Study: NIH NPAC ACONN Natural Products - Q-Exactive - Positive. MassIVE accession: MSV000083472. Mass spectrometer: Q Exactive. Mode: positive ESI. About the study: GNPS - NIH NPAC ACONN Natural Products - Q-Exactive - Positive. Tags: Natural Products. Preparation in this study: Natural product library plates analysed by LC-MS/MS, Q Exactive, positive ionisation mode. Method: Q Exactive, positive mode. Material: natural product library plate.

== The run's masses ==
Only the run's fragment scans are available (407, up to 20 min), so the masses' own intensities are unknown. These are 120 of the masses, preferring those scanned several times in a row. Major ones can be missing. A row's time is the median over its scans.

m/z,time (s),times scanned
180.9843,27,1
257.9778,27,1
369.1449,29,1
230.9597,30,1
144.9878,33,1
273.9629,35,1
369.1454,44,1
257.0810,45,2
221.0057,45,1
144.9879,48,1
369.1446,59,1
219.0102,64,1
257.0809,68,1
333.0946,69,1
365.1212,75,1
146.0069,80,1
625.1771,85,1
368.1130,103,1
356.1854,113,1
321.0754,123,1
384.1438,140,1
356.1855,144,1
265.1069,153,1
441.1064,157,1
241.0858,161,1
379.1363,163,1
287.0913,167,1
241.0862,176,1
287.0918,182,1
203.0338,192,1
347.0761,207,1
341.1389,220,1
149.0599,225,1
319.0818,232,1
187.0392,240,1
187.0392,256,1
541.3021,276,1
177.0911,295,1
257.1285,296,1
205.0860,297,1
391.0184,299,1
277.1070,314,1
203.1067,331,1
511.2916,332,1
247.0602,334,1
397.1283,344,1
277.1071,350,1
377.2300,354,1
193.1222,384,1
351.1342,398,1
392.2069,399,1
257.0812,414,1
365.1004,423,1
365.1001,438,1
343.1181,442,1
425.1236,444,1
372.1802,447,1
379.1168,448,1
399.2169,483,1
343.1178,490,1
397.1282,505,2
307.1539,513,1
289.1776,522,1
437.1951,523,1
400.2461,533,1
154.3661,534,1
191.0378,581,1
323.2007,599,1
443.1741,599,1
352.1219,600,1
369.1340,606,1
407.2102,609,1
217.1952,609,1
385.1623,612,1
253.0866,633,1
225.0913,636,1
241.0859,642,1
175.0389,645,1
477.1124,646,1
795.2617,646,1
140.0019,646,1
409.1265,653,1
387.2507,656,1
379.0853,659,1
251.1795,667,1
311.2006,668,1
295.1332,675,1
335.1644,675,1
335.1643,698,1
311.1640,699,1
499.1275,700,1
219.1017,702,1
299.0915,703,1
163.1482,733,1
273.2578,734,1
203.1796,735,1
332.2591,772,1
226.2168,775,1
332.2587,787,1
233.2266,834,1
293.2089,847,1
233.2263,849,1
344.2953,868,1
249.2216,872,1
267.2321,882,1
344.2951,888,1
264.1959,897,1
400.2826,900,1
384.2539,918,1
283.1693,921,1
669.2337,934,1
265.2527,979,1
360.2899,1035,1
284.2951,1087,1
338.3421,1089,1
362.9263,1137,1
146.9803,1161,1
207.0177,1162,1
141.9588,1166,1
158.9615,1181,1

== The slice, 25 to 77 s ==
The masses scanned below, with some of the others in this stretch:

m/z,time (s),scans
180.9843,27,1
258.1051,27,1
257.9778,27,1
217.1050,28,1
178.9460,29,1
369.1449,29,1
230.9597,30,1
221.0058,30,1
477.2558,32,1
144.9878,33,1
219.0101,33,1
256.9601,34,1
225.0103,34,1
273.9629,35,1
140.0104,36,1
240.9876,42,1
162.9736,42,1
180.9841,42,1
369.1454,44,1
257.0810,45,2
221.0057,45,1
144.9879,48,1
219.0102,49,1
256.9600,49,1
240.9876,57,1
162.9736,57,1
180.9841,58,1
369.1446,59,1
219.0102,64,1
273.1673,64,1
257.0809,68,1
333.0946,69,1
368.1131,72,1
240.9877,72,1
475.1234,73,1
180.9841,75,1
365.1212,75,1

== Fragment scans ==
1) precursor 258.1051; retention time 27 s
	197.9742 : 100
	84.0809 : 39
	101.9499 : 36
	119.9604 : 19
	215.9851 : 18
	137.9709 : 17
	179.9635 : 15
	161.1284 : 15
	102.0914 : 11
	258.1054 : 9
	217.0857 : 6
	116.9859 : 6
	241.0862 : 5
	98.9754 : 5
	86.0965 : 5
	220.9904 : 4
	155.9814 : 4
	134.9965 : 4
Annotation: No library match. No formula scored well. Small ions: 161.1284 C7H17N2O2+, 102.0914 C5H12NO+.

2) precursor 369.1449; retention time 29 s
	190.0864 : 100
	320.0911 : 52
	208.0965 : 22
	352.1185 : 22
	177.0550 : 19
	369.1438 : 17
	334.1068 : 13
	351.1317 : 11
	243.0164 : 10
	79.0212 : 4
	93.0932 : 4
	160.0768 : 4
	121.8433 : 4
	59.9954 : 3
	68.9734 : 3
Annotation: Ion C20H21N2O5+, likely [M+H]+ of C20H20N2O5; structure open. (p = 0.77).
Fragment ions: 369.1438 = C20H21N2O5+ precursor; 352.1185 = C20H18NO5+; 334.1068 = C20H16NO4+; 320.0911 = C19H14NO4+; 208.0965 = C11H14NO3+; 190.0864 = C11H12NO2+; 177.0550 = C10H9O3+

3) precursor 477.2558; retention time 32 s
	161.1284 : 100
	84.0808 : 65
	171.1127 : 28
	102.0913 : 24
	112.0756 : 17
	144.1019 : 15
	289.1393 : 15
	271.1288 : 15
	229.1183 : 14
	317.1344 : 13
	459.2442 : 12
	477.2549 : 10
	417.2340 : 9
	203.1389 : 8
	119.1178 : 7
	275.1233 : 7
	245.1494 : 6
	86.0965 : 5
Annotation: Ion C20H37N4O9+, likely [M+H]+ of C20H36N4O9; structure open. (p = 1.00). Likely class: Fatty Acyls.
Structure candidates for C20H36N4O9 [M+H]+, most likely first: arthrobactin, CC(=O)N(O)CCCCCNC(=O)CC(O)(CC(=O)NCCCCCN(O)C(C)=O)C(=O)O 0.33; CC(=O)N(O)CCCCCNC(=O)CC(O)(CC(=O)O)C(=O)NCCCCCN(O)C(C)=O (in silico) 0.14; none of these 0.53
Fragment ions: 477.2549 = C20H37N4O9+ precursor; 459.2442 = C20H35N4O8+; 417.2340 = C18H33N4O7+; 317.1344 = C13H21N2O7+; 289.1393 = C12H21N2O6+; 275.1233 = C11H19N2O6+; 271.1288 = C12H19N2O5+; 245.1494 = C11H21N2O4+; 229.1183 = C10H17N2O4+; 203.1389 = C9H19N2O3+; 171.1127 = C8H15N2O2+; 161.1284 = C7H17N2O2+; 144.1019 = C7H14NO2+; 119.1178 = C5H15N2O+; 112.0756 = C6H10NO+; 102.0913 = C5H12NO+; 86.0965 = C5H12N+; 84.0808 = C5H10N+

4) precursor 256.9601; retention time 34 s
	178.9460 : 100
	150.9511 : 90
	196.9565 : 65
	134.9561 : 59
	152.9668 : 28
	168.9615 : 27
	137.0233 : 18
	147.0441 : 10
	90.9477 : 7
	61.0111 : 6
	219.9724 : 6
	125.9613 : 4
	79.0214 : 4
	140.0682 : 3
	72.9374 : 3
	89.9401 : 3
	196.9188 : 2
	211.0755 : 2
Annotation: Likely inorganic or metal-containing ion. (p = 0.80)

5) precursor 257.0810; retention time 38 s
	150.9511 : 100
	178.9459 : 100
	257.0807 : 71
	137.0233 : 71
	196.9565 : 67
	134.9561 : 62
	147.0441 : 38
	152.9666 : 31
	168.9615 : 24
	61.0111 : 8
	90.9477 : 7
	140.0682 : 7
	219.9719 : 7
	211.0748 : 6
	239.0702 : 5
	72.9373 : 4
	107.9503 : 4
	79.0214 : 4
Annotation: Ion formula probably C15H13O4+. May be an in-source fragment. Some main peaks are unassigned, so the spectrum may be mixed.

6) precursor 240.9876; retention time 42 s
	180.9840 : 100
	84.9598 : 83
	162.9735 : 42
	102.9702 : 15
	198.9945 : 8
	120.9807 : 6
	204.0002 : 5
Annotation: Likely inorganic or metal-containing ion. This scan alone may not settle the call. (p = 0.78)

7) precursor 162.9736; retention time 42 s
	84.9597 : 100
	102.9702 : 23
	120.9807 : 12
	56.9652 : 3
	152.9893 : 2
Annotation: Likely inorganic or metal-containing ion. (p = 0.80)

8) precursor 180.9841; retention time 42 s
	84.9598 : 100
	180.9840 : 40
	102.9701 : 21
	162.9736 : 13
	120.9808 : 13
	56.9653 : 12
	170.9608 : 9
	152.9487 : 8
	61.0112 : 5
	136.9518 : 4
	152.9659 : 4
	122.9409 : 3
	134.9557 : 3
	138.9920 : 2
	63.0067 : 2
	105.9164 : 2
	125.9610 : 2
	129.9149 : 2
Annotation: Likely inorganic or metal-containing ion. (p = 0.80)

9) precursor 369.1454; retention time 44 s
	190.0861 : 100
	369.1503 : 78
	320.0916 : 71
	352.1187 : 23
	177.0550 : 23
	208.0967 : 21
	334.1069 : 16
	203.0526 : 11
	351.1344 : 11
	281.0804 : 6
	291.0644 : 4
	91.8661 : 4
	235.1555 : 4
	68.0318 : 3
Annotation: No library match. Candidate ion formulas, none certain: C20H21N2O5+, score 0.81. Top candidate: [M+H]+ of C20H20N2O5. If C20H21N2O5+: peaks explained: 352.1187 C20H18NO5+, 351.1344 C20H19N2O4+, 334.1069 C20H16NO4+, 320.0916 C19H14NO4+, 291.0644 C18H11O4+, 281.0804 C17H13O4+, 208.0967 C11H14NO3+, 190.0861 C11H12NO2+, 177.0550 C10H9O3+. Precursor loses NH3 to 352.1187, H2O to 351.1344, H2O + NH3 to 334.1069.

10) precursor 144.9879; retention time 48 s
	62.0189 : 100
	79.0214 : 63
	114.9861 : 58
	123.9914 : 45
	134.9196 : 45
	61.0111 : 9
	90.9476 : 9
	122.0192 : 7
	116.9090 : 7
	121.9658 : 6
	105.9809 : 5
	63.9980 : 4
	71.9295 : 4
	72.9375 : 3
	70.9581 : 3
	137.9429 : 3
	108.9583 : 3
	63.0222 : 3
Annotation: Likely inorganic or metal-containing ion. This scan alone may not settle the call. (p = 0.78)

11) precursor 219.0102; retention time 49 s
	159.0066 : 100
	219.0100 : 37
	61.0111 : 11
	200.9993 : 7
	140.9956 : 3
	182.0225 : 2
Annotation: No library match. Candidate ion formulas, none certain: C6H8ClN4OS+, score 0.46; C5H8N4O2PS+, score 0.13.

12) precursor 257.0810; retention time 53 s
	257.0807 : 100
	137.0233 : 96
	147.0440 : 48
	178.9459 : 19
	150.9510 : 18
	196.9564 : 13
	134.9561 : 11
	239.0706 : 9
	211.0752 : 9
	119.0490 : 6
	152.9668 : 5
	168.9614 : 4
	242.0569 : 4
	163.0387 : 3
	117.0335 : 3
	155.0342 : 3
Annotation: [M+H]+ of C15H12O4. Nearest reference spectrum isoliquiritigenin, O=C(C=Cc1ccc(O)cc1)c1ccc(O)cc1O; the fit is partial, so an isomer is as likely. Could also be Liquiritigenin (O=C1CC(c2ccc(O)cc2)Oc2cc(O)ccc21). (Linear 1,3-diarylpropanoids).
Fragment ions: 257.0807 = C15H13O4+ precursor; 239.0706 = C15H11O3+; 211.0752 = C14H11O2+; 163.0387 = C9H7O3+; 147.0440 = C9H7O2+; 137.0233 = C7H5O3+; 119.0490 = C8H7O+; 117.0335 = C8H5O+

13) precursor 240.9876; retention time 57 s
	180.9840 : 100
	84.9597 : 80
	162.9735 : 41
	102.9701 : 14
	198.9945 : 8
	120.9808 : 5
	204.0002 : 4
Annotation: Likely inorganic or metal-containing ion. This scan alone may not settle the call. (p = 0.78)

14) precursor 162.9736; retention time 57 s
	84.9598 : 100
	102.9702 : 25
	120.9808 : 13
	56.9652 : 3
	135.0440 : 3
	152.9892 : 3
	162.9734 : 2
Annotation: Likely inorganic or metal-containing ion. (p = 0.80)

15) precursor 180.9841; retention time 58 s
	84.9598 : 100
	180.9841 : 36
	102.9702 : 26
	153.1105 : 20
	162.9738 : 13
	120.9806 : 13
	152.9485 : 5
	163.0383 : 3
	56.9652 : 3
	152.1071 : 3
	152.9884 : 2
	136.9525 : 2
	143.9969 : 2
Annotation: Likely inorganic or metal-containing ion. (p = 0.80)

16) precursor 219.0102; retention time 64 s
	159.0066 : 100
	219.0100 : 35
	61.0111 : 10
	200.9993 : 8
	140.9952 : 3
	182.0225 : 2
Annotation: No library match. Candidate ion formulas, none certain: C6H8ClN4OS+, score 0.72; C5H8N4O2PS+, score 0.13. Top candidate: [M+H]+ of C6H7ClN4OS. If C6H8ClN4OS+: assigned product ions: 200.9993 C6H6ClN4S+, 159.0066 C4H4ClN4O+, 61.0111 C2H5S+.

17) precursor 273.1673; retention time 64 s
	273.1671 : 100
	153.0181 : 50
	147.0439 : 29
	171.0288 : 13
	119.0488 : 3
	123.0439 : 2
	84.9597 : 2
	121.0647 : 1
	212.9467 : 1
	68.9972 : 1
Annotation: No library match. No formula scored well.

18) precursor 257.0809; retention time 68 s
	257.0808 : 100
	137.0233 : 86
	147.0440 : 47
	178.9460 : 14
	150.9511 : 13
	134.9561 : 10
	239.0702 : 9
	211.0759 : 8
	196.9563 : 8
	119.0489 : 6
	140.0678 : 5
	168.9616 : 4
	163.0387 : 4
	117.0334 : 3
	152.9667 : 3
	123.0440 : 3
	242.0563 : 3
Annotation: Neutral formula C15H12O4 ([M+H]+); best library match isoliquiritigenin, SMILES O=C(C=Cc1ccc(O)cc1)c1ccc(O)cc1O. Alternative with the same formula: Liquiritigenin (O=C1CC(c2ccc(O)cc2)Oc2cc(O)ccc21).
Fragment ions: 257.0808 = C15H13O4+ precursor; 239.0702 = C15H11O3+; 211.0759 = C14H11O2+; 163.0387 = C9H7O3+; 147.0440 = C9H7O2+; 137.0233 = C7H5O3+; 123.0440 = C7H7O2+; 119.0489 = C8H7O+; 117.0334 = C8H5O+

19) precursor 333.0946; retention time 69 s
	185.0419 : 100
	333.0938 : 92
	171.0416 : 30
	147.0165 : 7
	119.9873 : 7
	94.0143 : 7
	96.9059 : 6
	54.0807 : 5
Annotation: [M+Na]+ of C15H18O7; a weak lead is 1-O-trans-cinnamoyl-beta-D-glucopyranose, O=C(C=Cc1ccccc1)OC1OC(CO)C(O)C(O)C1O or something close to it. (p = 0.61).
Structure candidates for C15H18O7 [M+Na]+, most likely first: 1-O-trans-cinnamoyl-beta-D-glucopyranose, O=C(C=Cc1ccccc1)OC1OC(CO)C(O)C(O)C1O 0.43; none of these 0.57
Fragment ions: 333.0938 = C15H18NaO7+ precursor; 185.0419 = C6H10NaO5+; 171.0416 = C9H8NaO2+

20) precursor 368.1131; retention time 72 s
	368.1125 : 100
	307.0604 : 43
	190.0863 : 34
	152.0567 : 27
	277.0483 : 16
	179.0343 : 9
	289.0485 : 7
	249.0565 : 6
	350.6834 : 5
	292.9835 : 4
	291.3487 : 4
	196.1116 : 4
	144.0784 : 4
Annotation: Likely Bicuculline, CN1CCc2cc3c(cc2C1C1OC(=O)c2c1ccc1c2OCO1)OCO3 (C20H17NO6, [M+H]+). (p = 0.83). Likely class: Tetrahydroisoquinolines.
Structure candidates for C20H17NO6 [M+H]+, most likely first: Bicuculline, CN1CCc2cc3c(cc2C1C1OC(=O)c2c1ccc1c2OCO1)OCO3 0.83; CN1CCc2cc3c(cc2C1C1OC(=O)c2cc4c(cc21)OCO4)OCO3 0.07; CN1CCc2cc3c(cc2C1C1OC(=O)c2ccc4c(c21)OCO4)OCO3 0.04; CN1CCc2cc3c(cc2C1C1C(=O)Oc2c1ccc1c2OCO1)OCO3 0.03; none of these 0.03
Fragment ions: 368.1125 = C20H18NO6+ precursor; 307.0604 = C18H11O5+; 196.1116 = C14H14N+; 190.0863 = C11H12NO2+ (*C1c2cc3c(cc2CCN1C)OCO3); 179.0343 = C9H7O4+ (*C1OC(=O)c2c1ccc1c2OCO1)

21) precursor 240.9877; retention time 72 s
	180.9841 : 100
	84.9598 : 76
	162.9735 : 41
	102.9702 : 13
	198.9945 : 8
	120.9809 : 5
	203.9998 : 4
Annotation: Likely inorganic or metal-containing ion. This scan alone may not settle the call. (p = 0.78)

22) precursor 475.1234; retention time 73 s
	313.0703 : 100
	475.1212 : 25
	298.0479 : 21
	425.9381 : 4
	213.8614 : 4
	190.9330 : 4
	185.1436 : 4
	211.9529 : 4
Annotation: Ion formula probably C23H23O11+. (p = 0.83).
Structure candidates for C23H22O11 [M+H]+, most likely first: COc1c2c(cc3occ(-c4ccc(OC5OC(CO)C(O)C(O)C5O)cc4)c(=O)c13)OCO2 0.11; Betavulgarin glucoside, COc1c2c(cc3occ(-c4ccccc4OC4OC(CO)C(O)C(O)C4O)c(=O)c13)OCO2 0.03; none of these 0.86
Fragment ions: 475.1212 = C23H23O11+ precursor; 313.0703 = C17H13O6+; 298.0479 = C16H10O6+•

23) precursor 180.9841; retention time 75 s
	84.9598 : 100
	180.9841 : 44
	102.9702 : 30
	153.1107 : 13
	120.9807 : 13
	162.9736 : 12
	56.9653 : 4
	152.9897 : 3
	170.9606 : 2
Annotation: Probably not a sample metabolite as such: calcium adduct ion, CaC3H9O4S+. (p = 0.82)

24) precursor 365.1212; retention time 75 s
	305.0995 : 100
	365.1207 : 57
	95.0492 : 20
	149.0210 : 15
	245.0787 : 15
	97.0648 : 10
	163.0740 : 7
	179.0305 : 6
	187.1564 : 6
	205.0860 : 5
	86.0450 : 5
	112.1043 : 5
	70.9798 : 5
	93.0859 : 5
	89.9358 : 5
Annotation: [(E)-3-acetyloxy-6,7-dihydroxy-7-(6-oxo-2,3-dihydropyran-2-yl)hept-4-en-2-yl] acetate, C16H22O8, [M+Na]+, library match (level 2). SMILES CC(=O)OC(C)C(C=CC(O)C(O)C1CC=CC(=O)O1)OC(C)=O. Class: Carboxylic acids and derivatives.
Fragment ions: 365.1207 = C16H22NaO8+ precursor; 305.0995 = C14H18NaO6+; 245.0787 = C12H14NaO4+; 205.0860 = C12H13O3+; 179.0305 = C7H8NaO4+; 149.0210 = C6H6NaO3+; 97.0648 = C6H9O+; 95.0492 = C6H7O+

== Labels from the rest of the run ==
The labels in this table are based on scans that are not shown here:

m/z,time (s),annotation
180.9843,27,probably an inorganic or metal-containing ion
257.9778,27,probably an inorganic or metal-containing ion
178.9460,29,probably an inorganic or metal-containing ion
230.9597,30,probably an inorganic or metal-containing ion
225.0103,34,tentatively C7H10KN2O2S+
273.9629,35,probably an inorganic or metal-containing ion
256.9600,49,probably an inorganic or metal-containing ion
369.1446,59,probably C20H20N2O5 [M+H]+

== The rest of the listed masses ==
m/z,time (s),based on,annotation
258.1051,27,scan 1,no label
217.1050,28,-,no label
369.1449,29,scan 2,probably C20H20N2O5 [M+H]+
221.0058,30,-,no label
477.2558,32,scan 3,probably C20H36N4O9 [M+H]+
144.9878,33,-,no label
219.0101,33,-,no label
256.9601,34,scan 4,probably an inorganic or metal-containing ion
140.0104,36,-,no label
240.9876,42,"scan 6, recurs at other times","probably an inorganic or metal-containing ion (perhaps background, or a peak's tail)"
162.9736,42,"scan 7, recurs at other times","probably an inorganic or metal-containing ion (perhaps background, or a peak's tail)"
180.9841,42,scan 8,probably an inorganic or metal-containing ion
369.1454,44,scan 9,no label
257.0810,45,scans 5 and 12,"tentatively isoliquiritigenin or an isomer, C15H12O4 [M+H]+"
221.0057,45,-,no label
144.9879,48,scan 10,probably an inorganic or metal-containing ion
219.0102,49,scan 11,no label
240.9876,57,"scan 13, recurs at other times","probably an inorganic or metal-containing ion (perhaps background, or a peak's tail)"
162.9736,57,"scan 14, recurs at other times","probably an inorganic or metal-containing ion (perhaps background, or a peak's tail)"
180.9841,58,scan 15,probably an inorganic or metal-containing ion
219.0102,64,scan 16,no label
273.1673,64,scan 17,no label
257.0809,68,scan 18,"putatively isoliquiritigenin or an isomer, C15H12O4 [M+H]+"
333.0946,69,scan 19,"tentatively 1-O-trans-cinnamoyl-beta-D-glucopyranose or an isomer, C15H18O7 [M+Na]+"
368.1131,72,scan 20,"likely Bicuculline, C20H17NO6 [M+H]+"
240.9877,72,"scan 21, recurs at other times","probably an inorganic or metal-containing ion (perhaps background, or a peak's tail)"
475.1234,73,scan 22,tentatively C23H23O11+
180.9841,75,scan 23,probably a calcium adduct ion
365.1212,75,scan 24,"putatively [(E)-3-acetyloxy-6,7-dihydroxy-7-(6-oxo-2,3-dihydropyran-2-yl)hept-4-en-2-yl] acetate, C16H22O8 [M+Na]+"